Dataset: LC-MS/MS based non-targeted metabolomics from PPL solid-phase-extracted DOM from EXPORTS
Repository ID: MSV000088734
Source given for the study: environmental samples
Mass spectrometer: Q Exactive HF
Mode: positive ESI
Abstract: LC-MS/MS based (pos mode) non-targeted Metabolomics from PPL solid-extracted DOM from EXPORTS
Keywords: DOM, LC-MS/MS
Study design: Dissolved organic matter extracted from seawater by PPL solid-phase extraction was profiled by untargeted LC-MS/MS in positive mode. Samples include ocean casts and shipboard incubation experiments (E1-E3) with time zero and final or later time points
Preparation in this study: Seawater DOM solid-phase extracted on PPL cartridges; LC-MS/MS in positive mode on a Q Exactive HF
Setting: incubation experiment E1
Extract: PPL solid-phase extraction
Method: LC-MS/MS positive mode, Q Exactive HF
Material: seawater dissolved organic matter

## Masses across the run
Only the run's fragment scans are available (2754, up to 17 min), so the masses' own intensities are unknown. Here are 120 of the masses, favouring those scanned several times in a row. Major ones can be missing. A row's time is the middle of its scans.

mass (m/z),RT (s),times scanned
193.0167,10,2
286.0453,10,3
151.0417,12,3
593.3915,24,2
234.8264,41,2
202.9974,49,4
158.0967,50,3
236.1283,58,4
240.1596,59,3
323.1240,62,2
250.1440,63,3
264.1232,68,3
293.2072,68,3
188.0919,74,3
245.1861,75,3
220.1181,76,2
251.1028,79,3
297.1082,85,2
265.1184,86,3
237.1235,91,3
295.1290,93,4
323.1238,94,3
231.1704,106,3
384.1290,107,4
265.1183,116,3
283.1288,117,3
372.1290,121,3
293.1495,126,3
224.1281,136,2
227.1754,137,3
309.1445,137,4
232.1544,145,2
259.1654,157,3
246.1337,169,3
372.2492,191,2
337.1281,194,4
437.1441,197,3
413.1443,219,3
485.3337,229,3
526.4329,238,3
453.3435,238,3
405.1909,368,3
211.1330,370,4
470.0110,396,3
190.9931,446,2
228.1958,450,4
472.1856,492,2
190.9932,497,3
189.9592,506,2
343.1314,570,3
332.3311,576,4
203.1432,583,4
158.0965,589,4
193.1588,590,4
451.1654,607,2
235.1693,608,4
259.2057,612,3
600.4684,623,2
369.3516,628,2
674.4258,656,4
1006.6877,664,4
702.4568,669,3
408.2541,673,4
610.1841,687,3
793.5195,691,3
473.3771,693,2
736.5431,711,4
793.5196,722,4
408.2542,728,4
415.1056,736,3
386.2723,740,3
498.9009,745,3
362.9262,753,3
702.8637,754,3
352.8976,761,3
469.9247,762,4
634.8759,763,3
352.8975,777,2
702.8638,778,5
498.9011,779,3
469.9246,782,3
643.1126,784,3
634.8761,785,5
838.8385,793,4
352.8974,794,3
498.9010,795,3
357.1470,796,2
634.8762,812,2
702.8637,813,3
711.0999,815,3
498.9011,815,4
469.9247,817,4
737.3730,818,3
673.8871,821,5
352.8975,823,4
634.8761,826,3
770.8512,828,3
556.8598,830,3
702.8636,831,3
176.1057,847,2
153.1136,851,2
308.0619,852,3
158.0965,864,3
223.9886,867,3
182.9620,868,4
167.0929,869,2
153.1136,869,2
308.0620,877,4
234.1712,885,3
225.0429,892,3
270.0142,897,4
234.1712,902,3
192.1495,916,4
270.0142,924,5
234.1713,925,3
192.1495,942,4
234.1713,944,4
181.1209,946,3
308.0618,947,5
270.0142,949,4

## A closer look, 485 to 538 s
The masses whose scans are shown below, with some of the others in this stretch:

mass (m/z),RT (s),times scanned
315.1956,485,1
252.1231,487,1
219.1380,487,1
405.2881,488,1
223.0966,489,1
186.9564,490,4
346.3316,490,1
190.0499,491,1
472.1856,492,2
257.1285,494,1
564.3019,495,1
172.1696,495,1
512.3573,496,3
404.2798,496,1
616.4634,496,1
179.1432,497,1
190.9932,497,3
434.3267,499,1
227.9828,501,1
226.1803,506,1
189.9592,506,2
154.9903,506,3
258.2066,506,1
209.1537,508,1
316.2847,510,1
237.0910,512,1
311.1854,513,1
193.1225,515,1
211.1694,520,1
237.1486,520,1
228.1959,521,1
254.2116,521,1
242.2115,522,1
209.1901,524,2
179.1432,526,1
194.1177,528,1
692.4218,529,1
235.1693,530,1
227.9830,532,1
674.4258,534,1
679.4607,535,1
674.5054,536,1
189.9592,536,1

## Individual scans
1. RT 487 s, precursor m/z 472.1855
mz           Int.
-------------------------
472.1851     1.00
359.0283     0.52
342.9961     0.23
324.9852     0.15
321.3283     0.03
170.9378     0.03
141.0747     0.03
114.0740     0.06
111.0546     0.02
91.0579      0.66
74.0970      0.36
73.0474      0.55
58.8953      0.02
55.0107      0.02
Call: Likely metal adduct ion.

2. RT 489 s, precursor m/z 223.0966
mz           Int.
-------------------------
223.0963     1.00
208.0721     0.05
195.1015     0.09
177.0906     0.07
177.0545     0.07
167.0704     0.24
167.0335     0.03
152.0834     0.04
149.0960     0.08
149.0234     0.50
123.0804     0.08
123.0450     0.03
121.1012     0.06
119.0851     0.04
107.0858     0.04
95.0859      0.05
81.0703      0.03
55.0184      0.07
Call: C12H15O4+; most likely C12H14O4 as [M+H]+. No structure assigned.
Assigned peaks:
223.0963: precursor
195.1015: C11H15O3+
177.0906: C11H13O2+
177.0545: C10H9O3+
167.0704: C9H11O3+
167.0335: C8H7O4+
149.0960: C10H13O+
149.0234: C8H5O3+
123.0804: C8H11O+
123.0450: C7H7O2+
121.1012: C9H13+
119.0851: C9H11+
107.0858: C8H11+
95.0859: C7H11+
81.0703: C6H9+
55.0184: C3H3O+

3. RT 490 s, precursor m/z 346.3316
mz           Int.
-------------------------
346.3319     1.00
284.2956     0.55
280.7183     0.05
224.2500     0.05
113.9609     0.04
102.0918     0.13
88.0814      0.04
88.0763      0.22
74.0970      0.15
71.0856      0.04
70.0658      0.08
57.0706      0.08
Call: The ion is C20H44NO3+.
Assigned peaks:
346.3319: precursor
284.2956: C18H38NO+
102.0918: C5H12NO+
88.0763: C4H10NO+
74.0970: C4H12N+
71.0856: C5H11+
70.0658: C4H8N+
57.0706: C4H9+

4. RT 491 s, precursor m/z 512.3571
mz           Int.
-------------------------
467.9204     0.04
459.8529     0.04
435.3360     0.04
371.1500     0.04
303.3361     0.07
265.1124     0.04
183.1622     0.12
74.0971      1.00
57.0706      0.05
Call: Fragments with one fitting formula: 74.0971 C4H12N+. Tentative formulas, best first: C28H50NO7+, score 0.15.

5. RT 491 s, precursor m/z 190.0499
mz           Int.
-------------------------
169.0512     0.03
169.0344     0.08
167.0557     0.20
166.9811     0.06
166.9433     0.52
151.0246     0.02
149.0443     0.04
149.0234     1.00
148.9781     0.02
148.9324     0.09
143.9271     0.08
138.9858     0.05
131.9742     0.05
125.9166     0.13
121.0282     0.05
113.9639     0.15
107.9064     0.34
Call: Tentative composition C10H8NO3+. Much of the strong signal is not assigned to this ion.

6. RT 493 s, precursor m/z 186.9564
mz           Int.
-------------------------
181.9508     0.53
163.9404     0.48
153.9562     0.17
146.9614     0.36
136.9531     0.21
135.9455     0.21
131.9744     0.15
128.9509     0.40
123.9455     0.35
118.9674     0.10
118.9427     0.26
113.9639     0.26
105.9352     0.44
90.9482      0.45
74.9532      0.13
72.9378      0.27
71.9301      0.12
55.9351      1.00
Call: Likely inorganic or metal-containing ion.

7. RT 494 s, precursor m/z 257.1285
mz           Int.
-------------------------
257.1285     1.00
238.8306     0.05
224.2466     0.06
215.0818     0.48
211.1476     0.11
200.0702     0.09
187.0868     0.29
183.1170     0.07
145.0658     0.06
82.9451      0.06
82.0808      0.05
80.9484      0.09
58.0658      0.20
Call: The ion is C15H17N2O2+.
Assigned peaks:
257.1285: precursor
215.0818: C12H11N2O2+
200.0702: C12H10NO2+
187.0868: C11H11N2O+
183.1170: C14H15+
145.0658: C10H9O+
58.0658: C3H8N+

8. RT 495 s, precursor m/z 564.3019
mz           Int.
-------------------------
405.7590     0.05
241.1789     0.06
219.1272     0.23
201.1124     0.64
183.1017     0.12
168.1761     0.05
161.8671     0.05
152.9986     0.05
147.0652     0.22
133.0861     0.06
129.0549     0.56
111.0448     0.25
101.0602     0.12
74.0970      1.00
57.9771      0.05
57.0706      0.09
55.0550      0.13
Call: Tentative composition C26H46NO12+.
Assigned peaks:
201.1124: C10H17O4+
183.1017: C10H15O3+
168.1761: C11H22N+
147.0652: C6H11O4+
133.0861: C6H13O3+
129.0549: C6H9O3+
111.0448: C6H7O2+
101.0602: C5H9O2+
57.0706: C4H9+
55.0550: C4H7+

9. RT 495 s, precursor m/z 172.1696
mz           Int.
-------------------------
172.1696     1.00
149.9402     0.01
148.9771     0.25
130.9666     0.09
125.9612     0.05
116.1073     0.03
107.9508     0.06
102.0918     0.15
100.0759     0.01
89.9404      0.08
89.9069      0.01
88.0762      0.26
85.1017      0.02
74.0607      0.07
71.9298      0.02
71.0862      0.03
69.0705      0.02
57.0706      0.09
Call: C10H22NO+; most likely C10H21NO as [M+H]+. No structure assigned.
Structure candidates for C10H21NO [M+H]+, most likely first:
Decanamide, CCCCCCCCCC(N)=O, p=0.48
other, p=0.52
Assigned peaks:
172.1696: precursor
116.1073: C6H14NO+
102.0918: C5H12NO+
100.0759: C5H10NO+
88.0762: C4H10NO+
85.1017: C6H13+
74.0607: C3H8NO+
71.0862: C5H11+
69.0705: C5H9+
57.0706: C4H9+

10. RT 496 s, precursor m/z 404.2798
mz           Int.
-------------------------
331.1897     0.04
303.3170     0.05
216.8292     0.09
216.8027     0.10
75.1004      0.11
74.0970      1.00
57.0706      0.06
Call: Tentative composition C24H38NO4+. Another ion of the same compound would help confirm this.
Assigned peaks:
74.0970: C4H12N+
57.0706: C4H9+

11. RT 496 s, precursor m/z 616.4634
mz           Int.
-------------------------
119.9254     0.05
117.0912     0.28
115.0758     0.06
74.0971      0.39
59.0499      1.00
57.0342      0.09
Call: The ion is C30H66NO11+.
Assigned peaks:
117.0912: C6H13O2+
115.0758: C6H11O2+
59.0499: C3H7O+
57.0342: C3H5O+

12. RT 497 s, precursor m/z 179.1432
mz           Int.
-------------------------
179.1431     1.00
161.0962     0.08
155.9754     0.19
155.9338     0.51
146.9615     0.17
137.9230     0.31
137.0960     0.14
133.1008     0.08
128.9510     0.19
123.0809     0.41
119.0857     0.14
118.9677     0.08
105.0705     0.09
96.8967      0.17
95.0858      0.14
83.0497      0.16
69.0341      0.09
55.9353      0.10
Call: The ion is C12H19O+. This scan alone may not settle the call.

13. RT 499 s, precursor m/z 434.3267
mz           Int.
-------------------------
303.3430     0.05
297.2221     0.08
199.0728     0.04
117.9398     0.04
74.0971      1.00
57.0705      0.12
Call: Tentative formulas, best first: C26H44NO4+, score 0.56. The first would be C26H43NO4 as [M+H]+. Assuming C26H44NO4+: assigned product ions: 74.0971 C4H12N+, 57.0705 C4H9+.

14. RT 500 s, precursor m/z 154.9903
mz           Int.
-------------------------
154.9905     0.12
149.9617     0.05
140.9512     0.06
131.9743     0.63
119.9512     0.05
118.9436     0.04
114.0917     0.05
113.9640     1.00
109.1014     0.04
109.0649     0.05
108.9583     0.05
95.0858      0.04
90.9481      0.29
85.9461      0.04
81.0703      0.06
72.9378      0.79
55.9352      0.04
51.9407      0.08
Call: Likely inorganic or metal-containing ion.

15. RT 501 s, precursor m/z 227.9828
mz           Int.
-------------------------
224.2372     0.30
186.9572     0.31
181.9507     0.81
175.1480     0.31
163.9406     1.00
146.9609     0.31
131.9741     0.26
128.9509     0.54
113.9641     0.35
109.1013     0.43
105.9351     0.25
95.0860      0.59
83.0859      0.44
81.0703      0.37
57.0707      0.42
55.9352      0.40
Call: Likely iron adduct ion: FeC6H8N2O4+. This scan alone may not settle the call.

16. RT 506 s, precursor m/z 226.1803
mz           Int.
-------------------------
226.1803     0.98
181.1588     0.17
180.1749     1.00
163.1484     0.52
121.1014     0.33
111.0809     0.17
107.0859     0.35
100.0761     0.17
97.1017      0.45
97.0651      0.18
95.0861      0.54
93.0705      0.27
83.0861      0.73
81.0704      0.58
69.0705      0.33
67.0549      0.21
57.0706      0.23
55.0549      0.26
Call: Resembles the [M+H-H2O]+ spectrum of FA 13:1;O2 (m/z 227.1642); the precursor differs by +HN -O. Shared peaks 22, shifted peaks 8. Ion formula C13H24NO2+. Reads as O replaced by NH (such as acid to amide). The scaffold is a hypothesis.
Assigned peaks:
226.1803: precursor
181.1588: C12H21O+
180.1749: C12H22N+
163.1484: C12H19+
121.1014: C9H13+
111.0809: C7H11O+
107.0859: C8H11+
100.0761: C5H10NO+
97.1017: C7H13+
97.0651: C6H9O+
95.0861: C7H11+
93.0705: C7H9+
83.0861: C6H11+
81.0704: C6H9+
69.0705: C5H9+
67.0549: C5H7+
57.0706: C4H9+
55.0549: C4H7+

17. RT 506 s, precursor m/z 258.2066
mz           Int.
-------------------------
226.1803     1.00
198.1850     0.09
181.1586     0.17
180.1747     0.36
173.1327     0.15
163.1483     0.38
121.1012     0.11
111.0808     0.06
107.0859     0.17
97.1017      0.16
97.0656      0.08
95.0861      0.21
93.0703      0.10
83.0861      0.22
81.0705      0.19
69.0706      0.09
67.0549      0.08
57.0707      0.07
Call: C14H28NO3+; most likely C14H27NO3 as [M+H]+. No structure assigned.
Structure candidates for C14H27NO3 [M+H]+, most likely first:
COC(=O)CCCCCCCCCCCC(N)=O (in silico), p=0.09
14-amino-14-oxotetradecanoic acid, NC(=O)CCCCCCCCCCCCC(=O)O (in silico), p=0.03
other, p=0.88
Assigned peaks:
226.1803: C13H24NO2+
198.1850: C12H24NO+
181.1586: C12H21O+
180.1747: C12H22N+
173.1327: C13H17+
163.1483: C12H19+
121.1012: C9H13+
111.0808: C7H11O+
107.0859: C8H11+
97.1017: C7H13+
97.0656: C6H9O+
95.0861: C7H11+
93.0703: C7H9+
83.0861: C6H11+
81.0705: C6H9+
69.0706: C5H9+
67.0549: C5H7+
57.0707: C4H9+

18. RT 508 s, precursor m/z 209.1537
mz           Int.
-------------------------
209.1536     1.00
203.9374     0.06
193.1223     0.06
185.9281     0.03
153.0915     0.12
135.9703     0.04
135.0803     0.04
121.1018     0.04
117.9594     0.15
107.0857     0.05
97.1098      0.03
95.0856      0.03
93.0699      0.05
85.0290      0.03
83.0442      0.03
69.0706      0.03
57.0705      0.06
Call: Tentative composition C13H21O2+.
Assigned peaks:
209.1536: precursor
193.1223: C12H17O2+
153.0915: C9H13O2+
135.0803: C9H11O+
121.1018: C9H13+
107.0857: C8H11+
95.0856: C7H11+
93.0699: C7H9+
85.0290: C4H5O2+
69.0706: C5H9+
57.0705: C4H9+

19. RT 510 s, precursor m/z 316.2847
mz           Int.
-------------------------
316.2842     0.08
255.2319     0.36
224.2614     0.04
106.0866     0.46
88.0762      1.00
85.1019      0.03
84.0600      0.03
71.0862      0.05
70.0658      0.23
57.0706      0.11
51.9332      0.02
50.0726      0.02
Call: C18H38NO3+; most likely C18H37NO3 as [M+H]+. No structure assigned.
Structure candidates for C18H37NO3 [M+H]+, most likely first:
N,N-bis(2-hydroxyethyl)tetradecanamide, CCCCCCCCCCCCCC(=O)N(CCO)CCO, p=0.59
other, p=0.41
Assigned peaks:
316.2842: precursor
255.2319: C16H31O2+
106.0866: C4H12NO2+
88.0762: C4H10NO+
71.0862: C5H11+
70.0658: C4H8N+
57.0706: C4H9+

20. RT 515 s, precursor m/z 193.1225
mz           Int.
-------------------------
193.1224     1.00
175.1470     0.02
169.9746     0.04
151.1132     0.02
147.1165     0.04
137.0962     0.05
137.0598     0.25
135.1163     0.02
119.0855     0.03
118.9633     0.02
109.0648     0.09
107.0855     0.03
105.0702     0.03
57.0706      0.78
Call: C12H17O2+; most likely C12H16O2 as [M+H]+. No structure assigned.
Structure candidates for C12H16O2 [M+H]+, most likely first:
3-tert-butyl-4-methoxybenzaldehyde, COc1ccc(C=O)cc1C(C)(C)C, p=0.10
5-tert-butyl-2-methoxybenzaldehyde, COc1ccc(C(C)(C)C)cc1C=O, p=0.05
other, p=0.85
Assigned peaks:
193.1224: precursor
147.1165: C11H15+
137.0962: C9H13O+
137.0598: C8H9O2+
119.0855: C9H11+
109.0648: C7H9O+
57.0706: C4H9+

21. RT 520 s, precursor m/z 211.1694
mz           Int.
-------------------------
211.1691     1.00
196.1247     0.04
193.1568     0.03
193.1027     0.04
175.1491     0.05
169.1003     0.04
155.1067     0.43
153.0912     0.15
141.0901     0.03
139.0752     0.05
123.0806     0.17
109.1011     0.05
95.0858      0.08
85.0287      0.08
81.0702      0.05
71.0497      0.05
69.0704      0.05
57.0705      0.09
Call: The ion is C13H23O2+.
Assigned peaks:
211.1691: precursor
175.1491: C13H19+
155.1067: C9H15O2+
153.0912: C9H13O2+
139.0752: C8H11O2+
123.0806: C8H11O+
109.1011: C8H13+
95.0858: C7H11+
85.0287: C4H5O2+
81.0702: C6H9+
71.0497: C4H7O+
69.0704: C5H9+
57.0705: C4H9+

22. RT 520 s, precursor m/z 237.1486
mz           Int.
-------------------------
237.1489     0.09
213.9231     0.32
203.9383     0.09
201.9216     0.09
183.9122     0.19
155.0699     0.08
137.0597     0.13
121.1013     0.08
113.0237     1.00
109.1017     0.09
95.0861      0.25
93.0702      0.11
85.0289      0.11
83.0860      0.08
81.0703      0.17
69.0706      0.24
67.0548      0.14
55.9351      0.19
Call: The ion is C14H21O3+.
Assigned peaks:
237.1489: precursor
155.0699: C8H11O3+
137.0597: C8H9O2+
121.1013: C9H13+
113.0237: C5H5O3+
109.1017: C8H13+
95.0861: C7H11+
93.0702: C7H9+
85.0289: C4H5O2+
83.0860: C6H11+
81.0703: C6H9+
69.0706: C5H9+
67.0548: C5H7+

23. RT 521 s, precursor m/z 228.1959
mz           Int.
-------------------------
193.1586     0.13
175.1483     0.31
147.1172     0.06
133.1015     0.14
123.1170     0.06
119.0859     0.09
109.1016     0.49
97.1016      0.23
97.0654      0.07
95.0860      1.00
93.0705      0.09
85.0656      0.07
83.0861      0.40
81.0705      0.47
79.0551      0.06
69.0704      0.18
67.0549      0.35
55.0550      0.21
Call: The ion is C13H26NO2+.
Assigned peaks:
193.1586: C13H21O+
175.1483: C13H19+
147.1172: C11H15+
133.1015: C10H13+
123.1170: C9H15+
119.0859: C9H11+
109.1016: C8H13+
97.1016: C7H13+
97.0654: C6H9O+
95.0860: C7H11+
93.0705: C7H9+
85.0656: C5H9O+
83.0861: C6H11+
81.0705: C6H9+
79.0551: C6H7+
69.0704: C5H9+
67.0549: C5H7+
55.0550: C4H7+

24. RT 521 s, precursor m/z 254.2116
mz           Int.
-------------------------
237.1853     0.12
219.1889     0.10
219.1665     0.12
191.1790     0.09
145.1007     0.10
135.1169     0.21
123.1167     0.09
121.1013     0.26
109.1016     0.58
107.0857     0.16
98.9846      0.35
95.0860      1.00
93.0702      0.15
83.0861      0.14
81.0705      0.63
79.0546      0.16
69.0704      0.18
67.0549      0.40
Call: The ion is C15H28NO2+.
Assigned peaks:
237.1853: C15H25O2+
191.1790: C14H23+
135.1169: C10H15+
123.1167: C9H15+
121.1013: C9H13+
109.1016: C8H13+
107.0857: C8H11+
95.0860: C7H11+
93.0702: C7H9+
83.0861: C6H11+
81.0705: C6H9+
79.0546: C6H7+
69.0704: C5H9+
67.0549: C5H7+

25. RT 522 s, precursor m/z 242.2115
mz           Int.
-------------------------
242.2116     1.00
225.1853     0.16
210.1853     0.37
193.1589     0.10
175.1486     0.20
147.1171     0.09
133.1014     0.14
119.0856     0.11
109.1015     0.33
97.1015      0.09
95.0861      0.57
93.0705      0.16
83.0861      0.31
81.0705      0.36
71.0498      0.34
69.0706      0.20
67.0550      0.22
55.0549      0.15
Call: The ion is C14H28NO2+.
Assigned peaks:
242.2116: precursor
225.1853: C14H25O2+
210.1853: C13H24NO+
193.1589: C13H21O+
175.1486: C13H19+
147.1171: C11H15+
133.1014: C10H13+
119.0856: C9H11+
109.1015: C8H13+
97.1015: C7H13+
95.0861: C7H11+
93.0705: C7H9+
83.0861: C6H11+
81.0705: C6H9+
71.0498: C4H7O+
69.0706: C5H9+
67.0550: C5H7+
55.0549: C4H7+

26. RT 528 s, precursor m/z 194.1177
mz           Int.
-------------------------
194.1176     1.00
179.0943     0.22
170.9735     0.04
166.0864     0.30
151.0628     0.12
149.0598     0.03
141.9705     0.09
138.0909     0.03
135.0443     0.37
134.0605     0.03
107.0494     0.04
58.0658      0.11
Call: The ion is C11H16NO2+.
Structure candidates, most likely first:
Ethyl 4-(dimethylamino)benzoate, CCOC(=O)c1ccc(N(C)C)cc1 as [M+H]+, p=0.23
2-ethoxy-4-[1-hydroxy-2-(methylamino)ethyl]phenol, CCOc1cc(C(O)CNC)ccc1O as [M+H-H2O]+, p=0.07
other, p=0.70
Assigned peaks:
194.1176: precursor
179.0943: C10H13NO2+•
166.0864: C9H12NO2+
151.0628: C8H9NO2+•
149.0598: C9H9O2+
138.0909: C8H12NO+
135.0443: C8H7O2+
134.0605: C8H8NO+
107.0494: C7H7O+
58.0658: C3H8N+

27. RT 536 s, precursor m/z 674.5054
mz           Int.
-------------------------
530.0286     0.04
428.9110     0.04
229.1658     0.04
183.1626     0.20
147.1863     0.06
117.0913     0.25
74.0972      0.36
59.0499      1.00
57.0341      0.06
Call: The ion is C33H72NO12+.
Assigned peaks:
117.0913: C6H13O2+
59.0499: C3H7O+
57.0341: C3H5O+

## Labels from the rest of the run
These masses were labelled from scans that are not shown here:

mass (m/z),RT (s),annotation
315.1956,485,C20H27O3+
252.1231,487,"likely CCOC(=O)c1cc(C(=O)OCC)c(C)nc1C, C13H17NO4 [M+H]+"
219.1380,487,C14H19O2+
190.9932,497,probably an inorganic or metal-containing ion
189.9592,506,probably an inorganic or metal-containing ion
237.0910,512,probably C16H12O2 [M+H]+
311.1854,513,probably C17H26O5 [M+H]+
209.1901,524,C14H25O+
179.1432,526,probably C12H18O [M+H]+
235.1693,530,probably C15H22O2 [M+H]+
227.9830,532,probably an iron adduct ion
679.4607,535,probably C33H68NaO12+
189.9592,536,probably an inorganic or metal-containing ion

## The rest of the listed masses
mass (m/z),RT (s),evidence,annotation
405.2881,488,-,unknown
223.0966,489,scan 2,probably C12H14O4 [M+H]+
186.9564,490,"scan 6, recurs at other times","probably an inorganic or metal-containing ion (perhaps background, or a peak's tail)"
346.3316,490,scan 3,C20H44NO3+
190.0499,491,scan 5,tentatively C10H8NO3+ (the spectrum may be mixed)
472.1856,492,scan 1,probably a metal adduct ion
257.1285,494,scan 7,C15H17N2O2+
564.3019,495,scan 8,tentatively C26H46NO12+
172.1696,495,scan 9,probably C10H21NO [M+H]+
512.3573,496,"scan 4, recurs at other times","unknown (perhaps background, or a peak's tail)"
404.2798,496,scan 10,tentatively C24H38NO4+
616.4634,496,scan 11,C30H66NO11+
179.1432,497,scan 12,probably C12H19O+
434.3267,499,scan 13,unknown
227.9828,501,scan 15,probably an iron adduct ion
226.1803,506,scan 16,C13H24NO2+
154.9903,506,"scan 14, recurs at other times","probably an inorganic or metal-containing ion (perhaps background, or a peak's tail)"
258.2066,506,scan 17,probably C14H27NO3 [M+H]+
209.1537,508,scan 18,tentatively C13H21O2+
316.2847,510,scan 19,probably C18H37NO3 [M+H]+
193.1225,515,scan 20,probably C12H16O2 [M+H]+
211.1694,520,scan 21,C13H23O2+
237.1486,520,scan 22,C14H21O3+
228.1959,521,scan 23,C13H26NO2+
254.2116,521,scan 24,C15H28NO2+
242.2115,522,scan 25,C14H28NO2+
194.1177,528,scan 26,C11H16NO2+
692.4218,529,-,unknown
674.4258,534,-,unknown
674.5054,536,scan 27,C33H72NO12+